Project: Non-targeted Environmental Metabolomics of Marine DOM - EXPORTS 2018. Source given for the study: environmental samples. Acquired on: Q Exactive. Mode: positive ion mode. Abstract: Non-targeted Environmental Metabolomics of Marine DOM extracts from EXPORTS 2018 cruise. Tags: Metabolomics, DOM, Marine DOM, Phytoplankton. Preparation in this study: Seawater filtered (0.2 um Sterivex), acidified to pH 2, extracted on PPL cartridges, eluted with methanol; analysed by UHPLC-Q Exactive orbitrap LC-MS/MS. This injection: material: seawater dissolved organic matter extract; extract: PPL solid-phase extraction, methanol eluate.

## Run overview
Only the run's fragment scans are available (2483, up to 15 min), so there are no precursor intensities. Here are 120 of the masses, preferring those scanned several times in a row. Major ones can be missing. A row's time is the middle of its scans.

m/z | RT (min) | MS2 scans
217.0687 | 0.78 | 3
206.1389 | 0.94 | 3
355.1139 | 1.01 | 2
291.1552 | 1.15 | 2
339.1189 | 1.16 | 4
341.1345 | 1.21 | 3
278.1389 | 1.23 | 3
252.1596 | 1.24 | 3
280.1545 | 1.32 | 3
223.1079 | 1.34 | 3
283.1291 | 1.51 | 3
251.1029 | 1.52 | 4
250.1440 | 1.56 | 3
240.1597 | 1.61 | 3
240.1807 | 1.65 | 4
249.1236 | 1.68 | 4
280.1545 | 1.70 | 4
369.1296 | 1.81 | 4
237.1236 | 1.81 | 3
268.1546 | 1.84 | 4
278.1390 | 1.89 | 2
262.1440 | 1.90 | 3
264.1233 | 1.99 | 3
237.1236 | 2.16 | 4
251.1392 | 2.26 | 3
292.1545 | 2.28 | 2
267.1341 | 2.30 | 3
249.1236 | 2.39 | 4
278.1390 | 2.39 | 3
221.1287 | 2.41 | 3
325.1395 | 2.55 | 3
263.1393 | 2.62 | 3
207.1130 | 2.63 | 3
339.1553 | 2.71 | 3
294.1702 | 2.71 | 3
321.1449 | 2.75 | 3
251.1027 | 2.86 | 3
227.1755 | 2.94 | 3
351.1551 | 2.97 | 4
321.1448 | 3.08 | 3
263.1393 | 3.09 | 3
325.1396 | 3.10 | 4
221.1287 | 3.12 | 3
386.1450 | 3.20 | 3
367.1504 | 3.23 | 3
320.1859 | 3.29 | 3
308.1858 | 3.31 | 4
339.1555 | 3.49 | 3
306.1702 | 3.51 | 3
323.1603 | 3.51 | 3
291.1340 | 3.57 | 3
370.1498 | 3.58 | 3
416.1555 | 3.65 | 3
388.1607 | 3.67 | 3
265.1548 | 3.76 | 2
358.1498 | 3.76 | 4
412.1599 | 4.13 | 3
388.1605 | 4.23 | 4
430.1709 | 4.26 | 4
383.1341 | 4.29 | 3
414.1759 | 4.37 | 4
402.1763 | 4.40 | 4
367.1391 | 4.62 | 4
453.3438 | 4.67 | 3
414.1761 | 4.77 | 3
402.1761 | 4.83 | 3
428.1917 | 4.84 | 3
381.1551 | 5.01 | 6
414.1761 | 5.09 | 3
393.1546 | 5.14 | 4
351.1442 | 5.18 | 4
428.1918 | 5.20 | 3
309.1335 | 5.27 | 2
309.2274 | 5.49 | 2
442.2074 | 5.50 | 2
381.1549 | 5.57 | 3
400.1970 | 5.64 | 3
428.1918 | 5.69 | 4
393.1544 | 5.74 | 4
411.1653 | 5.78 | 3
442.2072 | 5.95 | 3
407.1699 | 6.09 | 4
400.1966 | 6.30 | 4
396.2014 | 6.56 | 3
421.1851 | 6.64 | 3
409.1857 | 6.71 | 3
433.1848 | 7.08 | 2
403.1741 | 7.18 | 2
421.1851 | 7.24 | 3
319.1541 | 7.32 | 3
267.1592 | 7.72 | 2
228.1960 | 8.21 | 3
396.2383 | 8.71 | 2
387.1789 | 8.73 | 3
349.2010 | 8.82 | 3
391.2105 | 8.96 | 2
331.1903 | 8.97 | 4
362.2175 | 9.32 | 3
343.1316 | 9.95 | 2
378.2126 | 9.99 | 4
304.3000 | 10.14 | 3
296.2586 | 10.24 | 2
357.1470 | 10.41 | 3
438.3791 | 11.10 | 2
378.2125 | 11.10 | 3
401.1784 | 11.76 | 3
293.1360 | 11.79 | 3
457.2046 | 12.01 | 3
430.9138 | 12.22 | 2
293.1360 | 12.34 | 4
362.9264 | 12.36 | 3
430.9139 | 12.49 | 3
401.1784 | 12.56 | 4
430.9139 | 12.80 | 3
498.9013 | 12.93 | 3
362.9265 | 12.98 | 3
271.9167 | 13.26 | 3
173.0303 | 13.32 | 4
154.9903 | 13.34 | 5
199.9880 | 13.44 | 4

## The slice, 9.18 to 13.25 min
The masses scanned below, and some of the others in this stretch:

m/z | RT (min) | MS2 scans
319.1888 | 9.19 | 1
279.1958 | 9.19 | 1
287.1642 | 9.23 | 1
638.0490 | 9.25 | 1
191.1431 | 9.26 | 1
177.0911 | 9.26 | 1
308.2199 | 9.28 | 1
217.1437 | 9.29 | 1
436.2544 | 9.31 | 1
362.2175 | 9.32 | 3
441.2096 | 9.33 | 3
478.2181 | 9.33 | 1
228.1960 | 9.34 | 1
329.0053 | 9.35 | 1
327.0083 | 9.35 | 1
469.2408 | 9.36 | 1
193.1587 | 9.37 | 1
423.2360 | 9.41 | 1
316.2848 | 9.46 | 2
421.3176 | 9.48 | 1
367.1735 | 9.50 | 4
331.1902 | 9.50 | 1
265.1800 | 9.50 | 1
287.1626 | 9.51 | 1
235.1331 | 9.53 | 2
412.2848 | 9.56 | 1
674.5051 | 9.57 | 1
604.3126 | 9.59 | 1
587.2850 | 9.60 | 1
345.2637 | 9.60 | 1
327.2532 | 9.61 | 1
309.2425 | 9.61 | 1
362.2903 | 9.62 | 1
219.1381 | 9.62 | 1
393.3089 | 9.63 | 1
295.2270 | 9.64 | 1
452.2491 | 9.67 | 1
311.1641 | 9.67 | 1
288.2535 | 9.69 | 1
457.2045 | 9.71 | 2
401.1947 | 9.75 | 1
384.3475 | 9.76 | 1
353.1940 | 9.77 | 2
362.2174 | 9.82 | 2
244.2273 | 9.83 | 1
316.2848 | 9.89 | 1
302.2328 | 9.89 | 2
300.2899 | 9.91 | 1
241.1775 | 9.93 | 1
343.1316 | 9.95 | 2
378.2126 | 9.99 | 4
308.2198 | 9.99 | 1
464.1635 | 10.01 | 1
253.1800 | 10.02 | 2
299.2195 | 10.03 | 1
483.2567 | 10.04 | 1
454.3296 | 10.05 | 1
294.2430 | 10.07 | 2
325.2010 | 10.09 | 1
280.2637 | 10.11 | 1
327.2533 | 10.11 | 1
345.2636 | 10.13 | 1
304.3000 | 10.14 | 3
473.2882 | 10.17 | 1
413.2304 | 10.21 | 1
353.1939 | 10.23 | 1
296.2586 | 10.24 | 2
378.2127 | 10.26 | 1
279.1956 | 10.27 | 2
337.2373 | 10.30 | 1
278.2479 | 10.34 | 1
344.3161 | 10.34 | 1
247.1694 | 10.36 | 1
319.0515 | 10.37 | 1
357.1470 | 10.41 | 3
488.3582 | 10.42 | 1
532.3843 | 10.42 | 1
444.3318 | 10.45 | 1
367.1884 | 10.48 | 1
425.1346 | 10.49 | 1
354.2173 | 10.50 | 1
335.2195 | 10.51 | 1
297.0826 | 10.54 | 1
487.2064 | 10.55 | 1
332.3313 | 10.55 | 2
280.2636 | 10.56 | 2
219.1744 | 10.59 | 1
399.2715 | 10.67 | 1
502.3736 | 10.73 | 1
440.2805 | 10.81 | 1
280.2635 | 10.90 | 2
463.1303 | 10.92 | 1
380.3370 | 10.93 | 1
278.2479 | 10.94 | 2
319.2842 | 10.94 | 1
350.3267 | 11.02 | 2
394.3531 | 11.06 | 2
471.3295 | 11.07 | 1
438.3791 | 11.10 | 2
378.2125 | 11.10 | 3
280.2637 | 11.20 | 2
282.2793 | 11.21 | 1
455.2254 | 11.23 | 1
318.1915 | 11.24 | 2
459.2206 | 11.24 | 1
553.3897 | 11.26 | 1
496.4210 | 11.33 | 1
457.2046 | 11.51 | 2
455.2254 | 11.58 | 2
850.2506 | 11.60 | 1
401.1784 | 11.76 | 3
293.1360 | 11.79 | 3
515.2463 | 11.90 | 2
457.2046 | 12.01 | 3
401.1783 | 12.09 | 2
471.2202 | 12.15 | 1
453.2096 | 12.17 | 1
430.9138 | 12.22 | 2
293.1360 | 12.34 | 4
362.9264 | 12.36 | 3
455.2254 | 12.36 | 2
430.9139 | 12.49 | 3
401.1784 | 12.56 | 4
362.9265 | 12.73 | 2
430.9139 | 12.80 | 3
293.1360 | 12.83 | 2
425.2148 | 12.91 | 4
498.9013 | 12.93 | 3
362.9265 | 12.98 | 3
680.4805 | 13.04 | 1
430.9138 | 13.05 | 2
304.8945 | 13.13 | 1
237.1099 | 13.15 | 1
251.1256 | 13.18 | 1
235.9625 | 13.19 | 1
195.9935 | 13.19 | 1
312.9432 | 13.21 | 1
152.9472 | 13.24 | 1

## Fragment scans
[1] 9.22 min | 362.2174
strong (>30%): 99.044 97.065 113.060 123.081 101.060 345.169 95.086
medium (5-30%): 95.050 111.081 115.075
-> Likely formula C17H28O7 ([M+NH4]+, ion C17H32NO7+).
Annotated peaks: 95.050 = C6H7O+; 95.086 = C7H11+; 97.065 = C6H9O+; 99.044 = C5H7O2+; 101.060 = C5H9O2+; 111.081 = C7H11O+; 113.060 = C6H9O2+; 115.075 = C6H11O2+

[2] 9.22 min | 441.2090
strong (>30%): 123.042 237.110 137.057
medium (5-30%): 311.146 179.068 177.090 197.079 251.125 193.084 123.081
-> Likely formula C20H34O9 ([M+Na]+, ion C20H34NaO9+).
Annotated peaks: 123.042 = C5H8NaO2+; 137.057 = C6H10NaO2+; 179.068 = C8H12NaO3+; 193.084 = C9H14NaO3+; 197.079 = C8H14NaO4+; 237.110 = C11H18NaO4+; 251.125 = C12H20NaO4+; 311.146 = C14H24NaO6+

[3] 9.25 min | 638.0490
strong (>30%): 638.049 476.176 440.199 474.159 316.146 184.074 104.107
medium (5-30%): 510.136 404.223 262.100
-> By mass alone: 104.107 C5H14NO+. Possible markers: 104.107 (choline).

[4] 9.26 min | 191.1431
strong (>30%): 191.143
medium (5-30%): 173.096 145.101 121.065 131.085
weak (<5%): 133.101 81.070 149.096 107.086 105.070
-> Composition C13H19O+; not identified further.
Annotated peaks: 81.070 = C6H9+; 105.070 = C8H9+ loss of C5H10O; 107.086 = C8H11+ loss of C5H8O; 121.065 = C8H9O+ loss of C5H10; 131.085 = C10H11+ loss of C3H8O; 133.101 = C10H13+ loss of C3H6O; 145.101 = C11H13+ loss of C2H6O; 149.096 = C10H13O+ loss of C3H6; 191.143 = C13H19O+ (precursor)

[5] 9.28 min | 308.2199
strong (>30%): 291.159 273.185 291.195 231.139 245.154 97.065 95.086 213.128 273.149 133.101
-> Composition C16H31NNaO3+; not identified further. Another ion of the same compound would help confirm this.

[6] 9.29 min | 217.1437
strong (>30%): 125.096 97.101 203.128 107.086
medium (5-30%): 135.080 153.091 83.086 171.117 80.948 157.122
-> Likely Dimethyl azelate, COC(=O)CCCCCCCC(=O)OC (C11H20O4, [M+H]+). Likely class: Fatty Acyls.
Annotated peaks: 83.086 = C6H11+; 97.101 = C7H13+; 107.086 = C8H11+; 125.096 = C8H13O+ loss of C3H8O3; 135.080 = C9H11O+; 153.091 = C9H13O2+; 157.122 = C9H17O2+ from *CCCCCCCC(=O)OC; 203.128 = C10H19O4+ loss of CH2
Possible structures for C11H20O4 [M+H]+ (probability): Dimethyl azelate, COC(=O)CCCCCCCC(=O)OC, p=70%; 10-Methoxy-10-oxodecanoic acid, COC(=O)CCCCCCCCC(=O)O, p=4%; not listed, p=26%

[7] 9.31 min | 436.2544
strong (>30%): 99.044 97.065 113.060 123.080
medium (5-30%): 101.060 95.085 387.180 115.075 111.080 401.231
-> Likely formula C20H34O9 ([M+NH4]+, ion C20H38NO9+).
Annotated peaks: 95.085 = C7H11+; 97.065 = C6H9O+; 99.044 = C5H7O2+; 101.060 = C5H9O2+; 111.080 = C7H11O+; 113.060 = C6H9O2+; 115.075 = C6H11O2+

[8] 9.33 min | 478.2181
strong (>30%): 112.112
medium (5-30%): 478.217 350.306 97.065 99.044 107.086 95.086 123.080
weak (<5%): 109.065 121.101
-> By mass alone: 112.112 C7H14N+, 107.086 C8H11+, 99.044 C5H7O2+, 97.065 C6H9O+, 95.086 C7H11+. Formula candidates: C23H32N3O8+, score 0.22.

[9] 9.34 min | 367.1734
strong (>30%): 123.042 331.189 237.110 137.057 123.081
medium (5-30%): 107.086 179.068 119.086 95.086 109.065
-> Tentative composition C17H28NaO7+. A better scan would help confirm this.
Annotated peaks: 95.086 = C7H11+; 107.086 = C8H11+; 109.065 = C7H9O+; 119.086 = C9H11+; 123.042 = C5H8NaO2+; 137.057 = C6H10NaO2+; 179.068 = C8H12NaO3+; 237.110 = C11H18NaO4+

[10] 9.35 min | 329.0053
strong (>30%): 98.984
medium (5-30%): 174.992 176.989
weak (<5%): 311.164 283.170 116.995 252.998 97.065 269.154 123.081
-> Tentative composition C9H19Cl3O4P+. What was isolated is the M+2 isotope of that ion.

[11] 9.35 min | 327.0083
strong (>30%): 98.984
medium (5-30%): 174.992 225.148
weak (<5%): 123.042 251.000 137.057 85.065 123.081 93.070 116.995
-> Tentative composition C9H19Cl3O4P+.
Possible structures for C9H18Cl3O4P [M+H]+ (probability): Tris(2-chloropropyl) phosphate, CC(Cl)COP(=O)(OCC(C)Cl)OCC(C)Cl, p=37%; Tris(1-chloro-2-propyl)phosphate, CC(CCl)OP(=O)(OC(C)CCl)OC(C)CCl, p=17%; bis(1-chloropropan-2-yl) 2-chloropropyl phosphate, CC(Cl)COP(=O)(OC(C)CCl)OC(C)CCl, p=6%; 1-chloropropan-2-yl bis(2-chloropropyl) phosphate, CC(Cl)COP(=O)(OCC(C)Cl)OC(C)CCl, p=4%; Tris(3-chloropropyl) phosphate, O=P(OCCCCl)(OCCCCl)OCCCCl, p=4%; not listed, p=32%

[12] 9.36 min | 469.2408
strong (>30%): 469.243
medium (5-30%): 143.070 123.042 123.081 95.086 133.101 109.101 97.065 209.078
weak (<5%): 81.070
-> Likely formula C22H38O9 ([M+Na]+, ion C22H38NaO9+). Another ion of the same compound would help confirm this.
Annotated peaks: 81.070 = C6H9+; 95.086 = C7H11+; 97.065 = C6H9O+; 109.101 = C8H13+; 123.042 = C5H8NaO2+; 133.101 = C10H13+; 143.070 = C7H11O3+; 209.078 = C9H14NaO4+; 469.243 = C22H38NaO9+ (precursor)

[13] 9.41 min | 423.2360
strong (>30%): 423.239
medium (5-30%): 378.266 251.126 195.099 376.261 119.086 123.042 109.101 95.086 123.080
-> By mass alone: 119.086 C9H11+, 109.101 C8H13+, 95.086 C7H11+.

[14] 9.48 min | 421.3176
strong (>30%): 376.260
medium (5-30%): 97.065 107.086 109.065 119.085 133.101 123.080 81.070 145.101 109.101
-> Precursor loses C2H7N to 376.260. Formula candidates: C23H41N4O3+, score 0.67. Top candidate: [M+H]+ of C23H40N4O3. If C23H41N4O3+: assigned ions: 376.260 C21H34N3O3+, 145.101 C11H13+, 133.101 C10H13+, 119.085 C9H11+, 109.101 C8H13+, 109.065 C7H9O+, 107.086 C8H11+, 97.065 C6H9O+, 81.070 C6H9+.

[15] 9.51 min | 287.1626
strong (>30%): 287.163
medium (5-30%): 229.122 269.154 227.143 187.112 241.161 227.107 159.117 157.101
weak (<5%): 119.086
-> By mass alone: 159.117 C12H15+, 157.101 C12H13+, 119.086 C9H11+.

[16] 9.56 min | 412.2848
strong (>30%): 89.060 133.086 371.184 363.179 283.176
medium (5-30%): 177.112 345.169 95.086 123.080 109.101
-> Tentative composition C26H38NO3+.
Annotated peaks: 95.086 = C7H11+; 109.101 = C8H13+

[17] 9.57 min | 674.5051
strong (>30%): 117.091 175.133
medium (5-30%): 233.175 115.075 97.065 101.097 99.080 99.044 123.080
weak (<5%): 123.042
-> [M+NH4]+ of C33H68O12; best candidate, uncertain: PPG (11), CC(O)COC(C)COC(C)COC(C)COC(C)COC(C)COC(C)COC(C)COC(C)COC(C)COC(C)CO. Likely class: Organooxygen compounds.
Annotated peaks: 97.065 = C6H9O+; 99.044 = C5H7O2+; 99.080 = C6H11O+; 101.097 = C6H13O+; 115.075 = C6H11O2+; 117.091 = C6H13O2+; 175.133 = C9H19O3+; 233.175 = C12H25O4+
Possible structures for C33H68O12 [M+NH4]+ (probability): PPG (11), CC(O)COC(C)COC(C)COC(C)COC(C)COC(C)COC(C)COC(C)COC(C)COC(C)COC(C)CO, p=70%; not listed, p=30%

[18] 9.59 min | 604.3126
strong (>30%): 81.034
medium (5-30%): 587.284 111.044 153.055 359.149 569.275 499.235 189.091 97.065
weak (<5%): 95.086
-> Likely formula C32H42O10 ([M+NH4]+, ion C32H46NO10+).
Annotated peaks: 81.034 = C5H5O+; 95.086 = C7H11+; 97.065 = C6H9O+; 111.044 = C6H7O2+; 153.055 = C8H9O3+; 189.091 = C12H13O2+; 359.149 = C20H23O6+; 569.275 = C32H41O9+ loss of H2O + NH3; 587.284 = C32H43O10+ loss of NH3

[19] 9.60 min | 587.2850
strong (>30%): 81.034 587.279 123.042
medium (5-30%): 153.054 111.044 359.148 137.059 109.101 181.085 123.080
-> Elutes with scan 18, and the two masses fit one molecule, C32H42O10, as [M+NH4]+ there and [M+H]+ here. From this scan alone: By mass alone: 153.054 C8H9O3+, 111.044 C6H7O2+, 109.101 C8H13+, 81.034 C5H5O+.

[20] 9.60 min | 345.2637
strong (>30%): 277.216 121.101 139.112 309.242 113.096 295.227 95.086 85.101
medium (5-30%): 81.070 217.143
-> Tentatively the lipid FA 18:1;O3 methyl ester (C19H36O5, [M+H]+).
Annotated peaks: 81.070 = C6H9+; 85.101 = C6H13+; 95.086 = C7H11+; 113.096 = C7H13O+; 121.101 = C9H13+; 139.112 = C9H15O+; 217.143 = C11H21O4+; 277.216 = C18H29O2+; 295.227 = C18H31O3+; 309.242 = C19H33O3+ loss of 2 H2O

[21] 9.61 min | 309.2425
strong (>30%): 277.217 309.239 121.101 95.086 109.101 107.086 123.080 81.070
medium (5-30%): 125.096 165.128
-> Elutes with scan 20, and together they fit one molecule, C19H36O5, as [M+H]+ there and [M+H-2H2O]+ here. Going by this scan only: Precursor loses CH4O to 277.217. Formula candidates: C19H33O3+, score 0.77. If C19H33O3+: assigned ions: 277.217 C18H29O2+, 165.128 C11H17O+, 125.096 C8H13O+, 121.101 C9H13+, 109.101 C8H13+, 107.086 C8H11+, 95.086 C7H11+, 81.070 C6H9+. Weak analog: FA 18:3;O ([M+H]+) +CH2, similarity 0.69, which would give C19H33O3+.

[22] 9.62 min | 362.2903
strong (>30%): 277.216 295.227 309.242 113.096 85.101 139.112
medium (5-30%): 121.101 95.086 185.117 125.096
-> Comes out with scan 20, and the two masses fit one molecule, C19H36O5, as [M+H]+ there and [M+NH4]+ here. Tentatively the lipid FA 18:1;O3 methyl ester (C19H36O5, [M+NH4]+).
Annotated peaks: 85.101 = C6H13+; 95.086 = C7H11+; 113.096 = C7H13O+; 121.101 = C9H13+; 125.096 = C8H13O+; 139.112 = C9H15O+; 185.117 = C10H17O3+; 277.216 = C18H29O2+; 295.227 = C18H31O3+; 309.242 = C19H33O3+ loss of 2 H2O + NH3

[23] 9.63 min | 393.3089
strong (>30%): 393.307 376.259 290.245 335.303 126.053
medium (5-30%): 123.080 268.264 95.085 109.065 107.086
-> Composition C21H42N2NaO3+; not identified further. Another ion of the same compound would help confirm this.
Annotated peaks: 95.085 = C7H11+; 107.086 = C8H11+; 109.065 = C7H9O+; 126.053 = C4H9NNaO2+; 268.264 = C17H34NO+; 290.245 = C17H33NNaO+; 335.303 = C19H40N2NaO+ loss of C2H2O2; 393.307 = C21H42N2NaO3+ (precursor)

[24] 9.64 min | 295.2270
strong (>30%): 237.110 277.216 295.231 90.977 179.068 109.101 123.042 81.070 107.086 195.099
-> Precursor loses H2O to 277.216. By mass alone: 109.101 C8H13+, 107.086 C8H11+, 81.070 C6H9+.

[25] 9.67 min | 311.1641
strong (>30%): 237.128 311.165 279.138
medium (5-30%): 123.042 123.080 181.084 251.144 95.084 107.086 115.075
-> Tentative composition C20H23O3+.
Annotated peaks: 107.086 = C8H11+; 115.075 = C6H11O2+; 237.128 = C17H17O+ loss of C3H6O2; 279.138 = C19H19O2+ loss of CH4O; 311.165 = C20H23O3+ (precursor)

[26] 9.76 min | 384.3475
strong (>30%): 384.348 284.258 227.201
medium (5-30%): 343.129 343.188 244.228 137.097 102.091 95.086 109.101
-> Tentative composition C23H46NO3+.
Annotated peaks: 95.086 = C7H11+; 102.091 = C5H12NO+; 109.101 = C8H13+; 137.097 = C9H13O+; 227.201 = C14H27O2+; 244.228 = C14H30NO2+; 284.258 = C17H34NO2+; 384.348 = C23H46NO3+ (precursor)

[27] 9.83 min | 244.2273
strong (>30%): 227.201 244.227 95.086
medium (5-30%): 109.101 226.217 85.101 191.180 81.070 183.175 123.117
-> Tentatively N-lauroylethanolamine, CCCCCCCCCCCC(=O)NCCO or a related isomer (C14H29NO2, [M+H]+). Likely class: Organonitrogen compounds.
Annotated peaks: 81.070 = C6H9+; 85.101 = C6H13+; 95.086 = C7H11+; 109.101 = C8H13+; 123.117 = C9H15+; 183.175 = C12H23O+ loss of C2H7NO; 191.180 = C14H23+ loss of 2 H2O + NH3; 226.217 = C14H28NO+ loss of H2O; 227.201 = C14H27O2+ loss of NH3; 244.227 = C14H30NO2+ (precursor)

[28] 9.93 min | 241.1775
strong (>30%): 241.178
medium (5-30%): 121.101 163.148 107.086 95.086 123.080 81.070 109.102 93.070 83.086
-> Likely formula C12H26O3 ([M+Na]+, ion C12H26NaO3+). Another ion of the same compound would help confirm this.
Annotated peaks: 81.070 = C6H9+; 83.086 = C6H11+; 93.070 = C7H9+; 95.086 = C7H11+; 107.086 = C8H11+; 109.102 = C8H13+; 121.101 = C9H13+; 163.148 = C12H19+; 241.178 = C12H26NaO3+ (precursor)

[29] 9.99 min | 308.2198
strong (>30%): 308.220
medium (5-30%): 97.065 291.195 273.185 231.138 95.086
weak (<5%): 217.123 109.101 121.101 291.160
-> By mass alone: 109.101 C8H13+, 97.065 C6H9O+, 95.086 C7H11+.

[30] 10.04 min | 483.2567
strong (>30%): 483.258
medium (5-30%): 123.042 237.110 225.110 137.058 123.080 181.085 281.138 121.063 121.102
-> Likely formula C23H40O9 ([M+Na]+, ion C23H40NaO9+). A better scan would help confirm this.
Annotated peaks: 121.063 = C6H10NaO+; 121.102 = C9H13+; 123.042 = C5H8NaO2+; 137.058 = C6H10NaO2+; 181.085 = C8H14NaO3+; 225.110 = C10H18NaO4+; 237.110 = C11H18NaO4+; 281.138 = C15H21O5+; 483.258 = C23H40NaO9+ (precursor)

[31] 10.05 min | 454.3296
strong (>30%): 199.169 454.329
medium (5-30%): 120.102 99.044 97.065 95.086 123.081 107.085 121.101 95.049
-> Formula candidates: C22H49NO6P+, score 0.76. Top candidate: [M+H]+ of C22H48NO6P. If C22H49NO6P+: fragment formulas: 199.169 C12H23O2+, 121.101 C9H13+, 120.102 C5H14NO2+, 107.085 C8H11+, 99.044 C5H7O2+, 97.065 C6H9O+, 95.086 C7H11+, 95.049 C6H7O+.

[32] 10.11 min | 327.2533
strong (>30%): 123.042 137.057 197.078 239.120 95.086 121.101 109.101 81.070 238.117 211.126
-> Likely formula C19H34O4 ([M+H]+, ion C19H35O4+).

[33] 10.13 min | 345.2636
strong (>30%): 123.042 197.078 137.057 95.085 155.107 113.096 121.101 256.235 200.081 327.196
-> Tentative composition C19H37O5+.
Annotated peaks: 95.085 = C7H11+; 113.096 = C7H13O+; 121.101 = C9H13+; 155.107 = C9H15O2+

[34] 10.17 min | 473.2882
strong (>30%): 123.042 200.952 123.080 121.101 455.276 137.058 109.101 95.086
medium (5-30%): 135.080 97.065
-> By mass alone: 135.080 C9H11O+, 121.101 C9H13+, 109.101 C8H13+, 97.065 C6H9O+, 95.086 C7H11+.

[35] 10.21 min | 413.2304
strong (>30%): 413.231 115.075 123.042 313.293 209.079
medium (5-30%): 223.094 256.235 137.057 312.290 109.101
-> Tentative composition C23H34NaO5+.
Annotated peaks: 109.101 = C8H13+; 115.075 = C6H11O2+; 123.042 = C5H8NaO2+; 137.057 = C6H10NaO2+; 209.079 = C9H14NaO4+; 223.094 = C10H16NaO4+; 413.231 = C23H34NaO5+ (precursor)

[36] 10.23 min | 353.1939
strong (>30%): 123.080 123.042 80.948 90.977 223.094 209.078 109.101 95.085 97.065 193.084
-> Tentative composition C17H30NaO6+.
Annotated peaks: 95.085 = C7H11+; 97.065 = C6H9O+; 109.101 = C8H13+; 123.042 = C5H8NaO2+; 193.084 = C9H14NaO3+; 209.078 = C9H14NaO4+; 223.094 = C10H16NaO4+

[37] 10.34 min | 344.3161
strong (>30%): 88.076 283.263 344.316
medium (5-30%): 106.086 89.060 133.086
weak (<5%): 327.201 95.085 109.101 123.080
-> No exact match. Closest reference: GABA-C16:0, CCCCCCCCCCCCCCCC(=O)NCCCC(=O)O ([M+H]+ 342.3003), shifted by +2.0157 (+H2). So [M+H]+ of C20H41NO3. The scaffold is a hypothesis.
Annotated peaks: 88.076 = C4H10NO+; 95.085 = C7H11+; 106.086 = C4H12NO2+; 109.101 = C8H13+; 344.316 = C20H42NO3+ (precursor)

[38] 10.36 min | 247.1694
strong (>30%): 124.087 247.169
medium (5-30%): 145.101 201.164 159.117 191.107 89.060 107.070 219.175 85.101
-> Composition C16H23O2+; not identified further.

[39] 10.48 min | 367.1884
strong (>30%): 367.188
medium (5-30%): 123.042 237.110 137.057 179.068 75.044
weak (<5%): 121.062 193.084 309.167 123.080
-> Likely formula C21H28O4 ([M+Na]+, ion C21H28NaO4+).
Annotated peaks: 75.044 = C3H7O2+; 121.062 = C6H10NaO+; 123.042 = C5H8NaO2+; 137.057 = C6H10NaO2+; 179.068 = C8H12NaO3+; 193.084 = C9H14NaO3+; 237.110 = C11H18NaO4+; 367.188 = C21H28NaO4+ (precursor)

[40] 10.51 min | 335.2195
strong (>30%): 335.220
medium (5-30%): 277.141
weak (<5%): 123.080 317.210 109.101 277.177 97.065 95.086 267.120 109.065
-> Tentative composition C18H32NaO4+.
Annotated peaks: 95.086 = C7H11+; 97.065 = C6H9O+; 109.065 = C7H9O+; 109.101 = C8H13+; 277.141 = C14H22NaO4+ loss of C4H10; 277.177 = C15H26NaO3+ loss of C3H6O; 317.210 = C18H30NaO3+ loss of H2O; 335.220 = C18H32NaO4+ (precursor)

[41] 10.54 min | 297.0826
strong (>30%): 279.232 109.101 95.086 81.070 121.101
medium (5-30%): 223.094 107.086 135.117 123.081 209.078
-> By mass alone: 95.086 C7H11+, 81.070 C6H9+.

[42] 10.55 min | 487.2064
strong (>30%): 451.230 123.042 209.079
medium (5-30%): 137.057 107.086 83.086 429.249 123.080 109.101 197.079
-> Precursor loses HCl to 451.230. By mass alone: 109.101 C8H13+, 107.086 C8H11+, 83.086 C6H11+.

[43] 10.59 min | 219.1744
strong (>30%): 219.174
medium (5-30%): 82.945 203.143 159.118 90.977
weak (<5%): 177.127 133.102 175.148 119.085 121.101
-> Likely formula C15H22O ([M+H]+, ion C15H23O+).
Annotated peaks: 119.085 = C9H11+; 121.101 = C9H13+ loss of C6H10O; 133.102 = C10H13+ loss of C5H10O; 159.118 = C12H15+ loss of C3H8O; 175.148 = C13H19+ loss of C2H4O; 177.127 = C12H17O+ loss of C3H6; 203.143 = C14H19O+ loss of CH4; 219.174 = C15H23O+ (precursor)

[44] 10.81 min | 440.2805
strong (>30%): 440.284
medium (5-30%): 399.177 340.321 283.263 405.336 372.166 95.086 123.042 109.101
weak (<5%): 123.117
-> By mass alone: 123.117 C9H15+, 109.101 C8H13+, 95.086 C7H11+.

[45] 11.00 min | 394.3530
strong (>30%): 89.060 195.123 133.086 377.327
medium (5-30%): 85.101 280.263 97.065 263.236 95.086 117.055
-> Likely formula C21H44O5 ([M+NH4]+, ion C21H48NO5+). A better scan would help confirm this.
Annotated peaks: 85.101 = C6H13+; 95.086 = C7H11+; 97.065 = C6H9O+; 117.055 = C5H9O3+; 195.123 = C8H19O5+; 263.236 = C18H31O+; 280.263 = C18H34NO+; 377.327 = C21H45O5+ loss of NH3
Possible structures for C21H44O5 [M+NH4]+ (probability): 2-[2-[2-(2-tridecoxyethoxy)ethoxy]ethoxy]ethanol, CCCCCCCCCCCCCOCCOCCOCCOCCO, p=17%; not listed, p=83%

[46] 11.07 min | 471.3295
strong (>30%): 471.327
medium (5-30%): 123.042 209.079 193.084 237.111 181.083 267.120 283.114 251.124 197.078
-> Likely formula C24H48O7 ([M+Na]+, ion C24H48NaO7+).
Annotated peaks: 123.042 = C5H8NaO2+; 181.083 = C8H14NaO3+; 197.078 = C8H14NaO4+; 471.327 = C24H48NaO7+ (precursor)

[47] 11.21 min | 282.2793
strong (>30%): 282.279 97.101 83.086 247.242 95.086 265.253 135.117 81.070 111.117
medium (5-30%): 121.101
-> Tentatively the lipid FA 18:1 amide (C18H35NO, [M+H]+).
Annotated peaks: 81.070 = C6H9+; 83.086 = C6H11+; 95.086 = C7H11+; 97.101 = C7H13+; 111.117 = C8H15+; 121.101 = C9H13+; 135.117 = C10H15+; 247.242 = C18H31+ loss of H2O + NH3; 265.253 = C18H33O+ loss of NH3; 282.279 = C18H36NO+ (precursor)

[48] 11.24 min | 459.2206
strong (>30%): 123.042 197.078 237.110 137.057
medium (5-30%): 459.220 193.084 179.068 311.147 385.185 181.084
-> Probably not a sample metabolite as such: magnesium adduct ion, MgC16H38N3O8Cl+.

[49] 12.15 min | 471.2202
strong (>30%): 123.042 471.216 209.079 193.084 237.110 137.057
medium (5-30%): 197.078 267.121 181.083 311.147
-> Formula candidates: C21H36NaO10+, score 0.35.

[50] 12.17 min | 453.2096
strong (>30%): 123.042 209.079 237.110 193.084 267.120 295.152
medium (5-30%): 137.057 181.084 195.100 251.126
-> Likely formula C21H34O9 ([M+Na]+, ion C21H34NaO9+).
Annotated peaks: 123.042 = C5H8NaO2+; 137.057 = C6H10NaO2+; 181.084 = C8H14NaO3+; 193.084 = C9H14NaO3+; 195.100 = C9H16NaO3+; 209.079 = C9H14NaO4+; 237.110 = C11H18NaO4+; 251.126 = C12H20NaO4+; 267.120 = C12H20NaO5+; 295.152 = C14H24NaO5+

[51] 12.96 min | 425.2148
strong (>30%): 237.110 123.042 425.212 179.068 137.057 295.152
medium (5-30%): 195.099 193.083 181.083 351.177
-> Formula candidates: C20H34NaO8+, score 0.27.

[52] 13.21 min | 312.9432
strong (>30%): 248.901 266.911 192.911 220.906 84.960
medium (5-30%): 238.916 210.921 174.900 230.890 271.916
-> Reads as inorganic or metal-containing ion.

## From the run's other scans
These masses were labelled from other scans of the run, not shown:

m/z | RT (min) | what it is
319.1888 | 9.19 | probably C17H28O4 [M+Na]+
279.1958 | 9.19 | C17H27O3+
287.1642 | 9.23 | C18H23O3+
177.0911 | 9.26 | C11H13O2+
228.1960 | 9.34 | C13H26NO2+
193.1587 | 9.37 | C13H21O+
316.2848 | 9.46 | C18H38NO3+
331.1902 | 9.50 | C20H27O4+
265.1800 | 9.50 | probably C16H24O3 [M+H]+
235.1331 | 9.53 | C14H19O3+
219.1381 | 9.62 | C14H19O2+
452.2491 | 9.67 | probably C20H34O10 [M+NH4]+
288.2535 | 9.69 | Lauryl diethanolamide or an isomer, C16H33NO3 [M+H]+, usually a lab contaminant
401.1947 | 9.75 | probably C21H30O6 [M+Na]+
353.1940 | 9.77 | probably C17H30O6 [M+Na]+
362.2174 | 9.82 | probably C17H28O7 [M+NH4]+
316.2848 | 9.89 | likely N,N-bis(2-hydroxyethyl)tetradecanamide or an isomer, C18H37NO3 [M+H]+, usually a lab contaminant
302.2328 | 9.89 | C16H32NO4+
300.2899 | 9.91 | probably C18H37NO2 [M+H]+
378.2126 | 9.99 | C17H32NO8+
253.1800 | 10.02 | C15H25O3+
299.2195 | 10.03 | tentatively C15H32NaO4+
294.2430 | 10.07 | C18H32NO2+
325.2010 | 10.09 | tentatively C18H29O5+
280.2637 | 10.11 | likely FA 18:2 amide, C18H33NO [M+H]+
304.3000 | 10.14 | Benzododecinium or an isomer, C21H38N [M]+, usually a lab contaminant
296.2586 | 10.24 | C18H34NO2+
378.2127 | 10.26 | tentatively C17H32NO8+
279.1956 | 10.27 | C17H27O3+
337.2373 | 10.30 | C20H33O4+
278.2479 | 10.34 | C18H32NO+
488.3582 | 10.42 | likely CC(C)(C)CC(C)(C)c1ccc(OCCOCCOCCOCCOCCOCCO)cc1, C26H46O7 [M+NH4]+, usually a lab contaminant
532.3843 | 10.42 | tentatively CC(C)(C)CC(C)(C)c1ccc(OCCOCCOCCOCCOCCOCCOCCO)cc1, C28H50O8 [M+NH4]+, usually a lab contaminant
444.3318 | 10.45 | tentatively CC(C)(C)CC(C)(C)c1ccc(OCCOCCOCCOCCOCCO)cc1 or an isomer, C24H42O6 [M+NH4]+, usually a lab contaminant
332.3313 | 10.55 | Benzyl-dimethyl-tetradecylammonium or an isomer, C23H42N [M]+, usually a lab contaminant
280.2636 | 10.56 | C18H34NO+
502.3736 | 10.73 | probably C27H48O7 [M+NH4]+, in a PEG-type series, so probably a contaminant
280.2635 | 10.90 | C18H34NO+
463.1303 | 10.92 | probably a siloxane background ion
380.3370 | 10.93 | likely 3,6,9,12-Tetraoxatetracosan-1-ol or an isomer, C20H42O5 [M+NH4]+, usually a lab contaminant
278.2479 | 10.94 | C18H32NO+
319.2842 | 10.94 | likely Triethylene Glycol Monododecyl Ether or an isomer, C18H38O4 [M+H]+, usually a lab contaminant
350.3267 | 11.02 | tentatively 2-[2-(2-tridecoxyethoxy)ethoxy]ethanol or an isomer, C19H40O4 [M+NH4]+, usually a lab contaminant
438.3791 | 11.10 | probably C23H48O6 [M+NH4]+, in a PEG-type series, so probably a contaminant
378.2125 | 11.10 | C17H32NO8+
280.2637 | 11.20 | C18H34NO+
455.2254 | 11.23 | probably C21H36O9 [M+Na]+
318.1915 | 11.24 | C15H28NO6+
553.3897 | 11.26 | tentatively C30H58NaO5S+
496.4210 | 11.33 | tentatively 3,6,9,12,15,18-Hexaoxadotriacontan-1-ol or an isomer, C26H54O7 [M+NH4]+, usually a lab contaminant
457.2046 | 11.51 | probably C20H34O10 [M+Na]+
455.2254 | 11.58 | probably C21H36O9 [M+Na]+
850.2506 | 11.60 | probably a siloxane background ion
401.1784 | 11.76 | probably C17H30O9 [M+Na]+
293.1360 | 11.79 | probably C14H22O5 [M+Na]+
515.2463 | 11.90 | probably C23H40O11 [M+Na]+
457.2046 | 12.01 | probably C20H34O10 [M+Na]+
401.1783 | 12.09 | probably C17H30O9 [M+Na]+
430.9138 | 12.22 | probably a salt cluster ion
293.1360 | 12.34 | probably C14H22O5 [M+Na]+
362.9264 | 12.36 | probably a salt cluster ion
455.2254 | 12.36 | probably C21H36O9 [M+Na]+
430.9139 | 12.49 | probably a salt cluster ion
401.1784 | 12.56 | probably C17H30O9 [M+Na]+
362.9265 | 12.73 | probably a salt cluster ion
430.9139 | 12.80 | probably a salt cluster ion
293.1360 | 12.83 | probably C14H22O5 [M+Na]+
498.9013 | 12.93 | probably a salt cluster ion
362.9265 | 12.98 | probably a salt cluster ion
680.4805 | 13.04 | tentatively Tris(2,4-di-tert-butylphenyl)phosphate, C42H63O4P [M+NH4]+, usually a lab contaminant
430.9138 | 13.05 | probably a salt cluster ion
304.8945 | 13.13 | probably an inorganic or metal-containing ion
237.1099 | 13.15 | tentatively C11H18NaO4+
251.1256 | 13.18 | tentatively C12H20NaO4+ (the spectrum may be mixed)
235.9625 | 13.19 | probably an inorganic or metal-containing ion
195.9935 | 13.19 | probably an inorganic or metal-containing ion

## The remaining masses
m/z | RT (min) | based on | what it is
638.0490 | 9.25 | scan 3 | unknown
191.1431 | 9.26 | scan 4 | C13H19O+
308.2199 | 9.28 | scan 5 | probably C16H31NNaO3+
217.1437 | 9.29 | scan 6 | likely Dimethyl azelate, C11H20O4 [M+H]+
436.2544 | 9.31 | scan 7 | probably C20H34O9 [M+NH4]+
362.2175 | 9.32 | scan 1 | probably C17H28O7 [M+NH4]+
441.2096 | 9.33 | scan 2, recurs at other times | probably C20H34O9 [M+Na]+ (perhaps background, or a peak's tail)
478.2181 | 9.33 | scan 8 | unknown
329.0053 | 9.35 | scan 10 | perhaps an isotope peak of C9H19Cl3O4P+
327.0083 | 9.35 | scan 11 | tentatively C9H19Cl3O4P+
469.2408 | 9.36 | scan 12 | probably C22H38O9 [M+Na]+
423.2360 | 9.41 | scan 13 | unknown
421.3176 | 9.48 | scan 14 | unknown
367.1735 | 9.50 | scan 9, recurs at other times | tentatively C17H28NaO7+ (perhaps background, or a peak's tail)
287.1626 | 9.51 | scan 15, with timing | probably [M+Na]+ of the molecule that gives 265.1800 (C16H24O3)
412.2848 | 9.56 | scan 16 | tentatively C26H38NO3+
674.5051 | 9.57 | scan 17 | tentatively PPG (11), C33H68O12 [M+NH4]+, usually a lab contaminant
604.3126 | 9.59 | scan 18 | probably C32H42O10 [M+NH4]+
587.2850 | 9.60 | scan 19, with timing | probably [M+H]+ of the molecule that gives 604.3126 (C32H42O10)
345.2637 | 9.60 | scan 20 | tentatively FA 18:1;O3 methyl ester, C19H36O5 [M+H]+
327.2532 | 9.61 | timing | probably [M+H-H2O]+ of the molecule that gives 345.2637 (tentatively FA 18:1;O3 methyl ester)
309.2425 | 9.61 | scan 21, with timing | probably [M+H-2H2O]+ of the molecule that gives 345.2637 (tentatively FA 18:1;O3 methyl ester)
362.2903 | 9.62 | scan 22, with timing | probably [M+NH4]+ of the molecule that gives 345.2637 (tentatively FA 18:1;O3 methyl ester)
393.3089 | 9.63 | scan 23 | probably C21H42N2NaO3+
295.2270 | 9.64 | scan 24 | unknown
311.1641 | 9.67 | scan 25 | tentatively C20H23O3+
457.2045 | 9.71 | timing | probably [M+Na]+ of the molecule that gives 452.2491 (C20H34O10)
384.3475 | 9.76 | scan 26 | tentatively C23H46NO3+
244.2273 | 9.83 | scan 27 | tentatively N-lauroylethanolamine or an isomer, C14H29NO2 [M+H]+
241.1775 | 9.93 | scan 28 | probably C12H26O3 [M+Na]+
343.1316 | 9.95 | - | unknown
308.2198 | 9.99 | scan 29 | unknown
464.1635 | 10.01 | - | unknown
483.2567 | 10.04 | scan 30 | probably C23H40O9 [M+Na]+
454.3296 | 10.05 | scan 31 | unknown
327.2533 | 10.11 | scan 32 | probably C19H34O4 [M+H]+
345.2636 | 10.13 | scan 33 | tentatively C19H37O5+
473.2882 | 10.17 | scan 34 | unknown
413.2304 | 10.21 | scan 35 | tentatively C23H34NaO5+
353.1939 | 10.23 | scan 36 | tentatively C17H30NaO6+
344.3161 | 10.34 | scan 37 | probably C20H41NO3 [M+H]+
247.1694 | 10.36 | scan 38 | probably C16H23O2+
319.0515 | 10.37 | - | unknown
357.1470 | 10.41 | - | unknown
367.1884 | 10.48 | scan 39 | probably C21H28O4 [M+Na]+
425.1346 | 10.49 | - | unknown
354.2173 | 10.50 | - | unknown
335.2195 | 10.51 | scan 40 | tentatively C18H32NaO4+
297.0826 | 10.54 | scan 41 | unknown
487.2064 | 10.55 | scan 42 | unknown
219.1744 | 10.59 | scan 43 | probably C15H22O [M+H]+
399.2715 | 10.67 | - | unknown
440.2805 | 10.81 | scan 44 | unknown
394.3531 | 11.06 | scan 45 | probably C21H44O5 [M+NH4]+, in a PEG-type series, so probably a contaminant
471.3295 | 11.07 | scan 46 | probably C24H48O7 [M+Na]+
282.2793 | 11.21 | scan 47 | tentatively FA 18:1 amide, C18H35NO [M+H]+, usually a lab contaminant
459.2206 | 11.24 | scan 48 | probably a magnesium adduct ion
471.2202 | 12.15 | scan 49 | unknown
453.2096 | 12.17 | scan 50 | probably C21H34O9 [M+Na]+
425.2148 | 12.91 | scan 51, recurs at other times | unknown (perhaps background, or a peak's tail)
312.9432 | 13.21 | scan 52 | probably an inorganic or metal-containing ion
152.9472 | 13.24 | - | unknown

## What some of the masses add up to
- At 9.50 min, 2 masses probably come from one molecule, C16H24O3: 265.1800 [M+H]+ and 287.1626 [M+Na]+.
- At 9.59 min, 2 masses probably come from one molecule, C32H42O10: 604.3126 [M+NH4]+ and 587.2850 [M+H]+.
- At 9.60 min, 4 masses probably come from one molecule, tentatively FA 18:1;O3 methyl ester (C19H36O5): 345.2637 [M+H]+, 362.2903 [M+NH4]+, 327.2532 [M+H-H2O]+ and 309.2425 [M+H-2H2O]+.
- At 9.67 min, 2 masses probably come from one molecule, C20H34O10: 452.2491 [M+NH4]+ and 457.2045 [M+Na]+.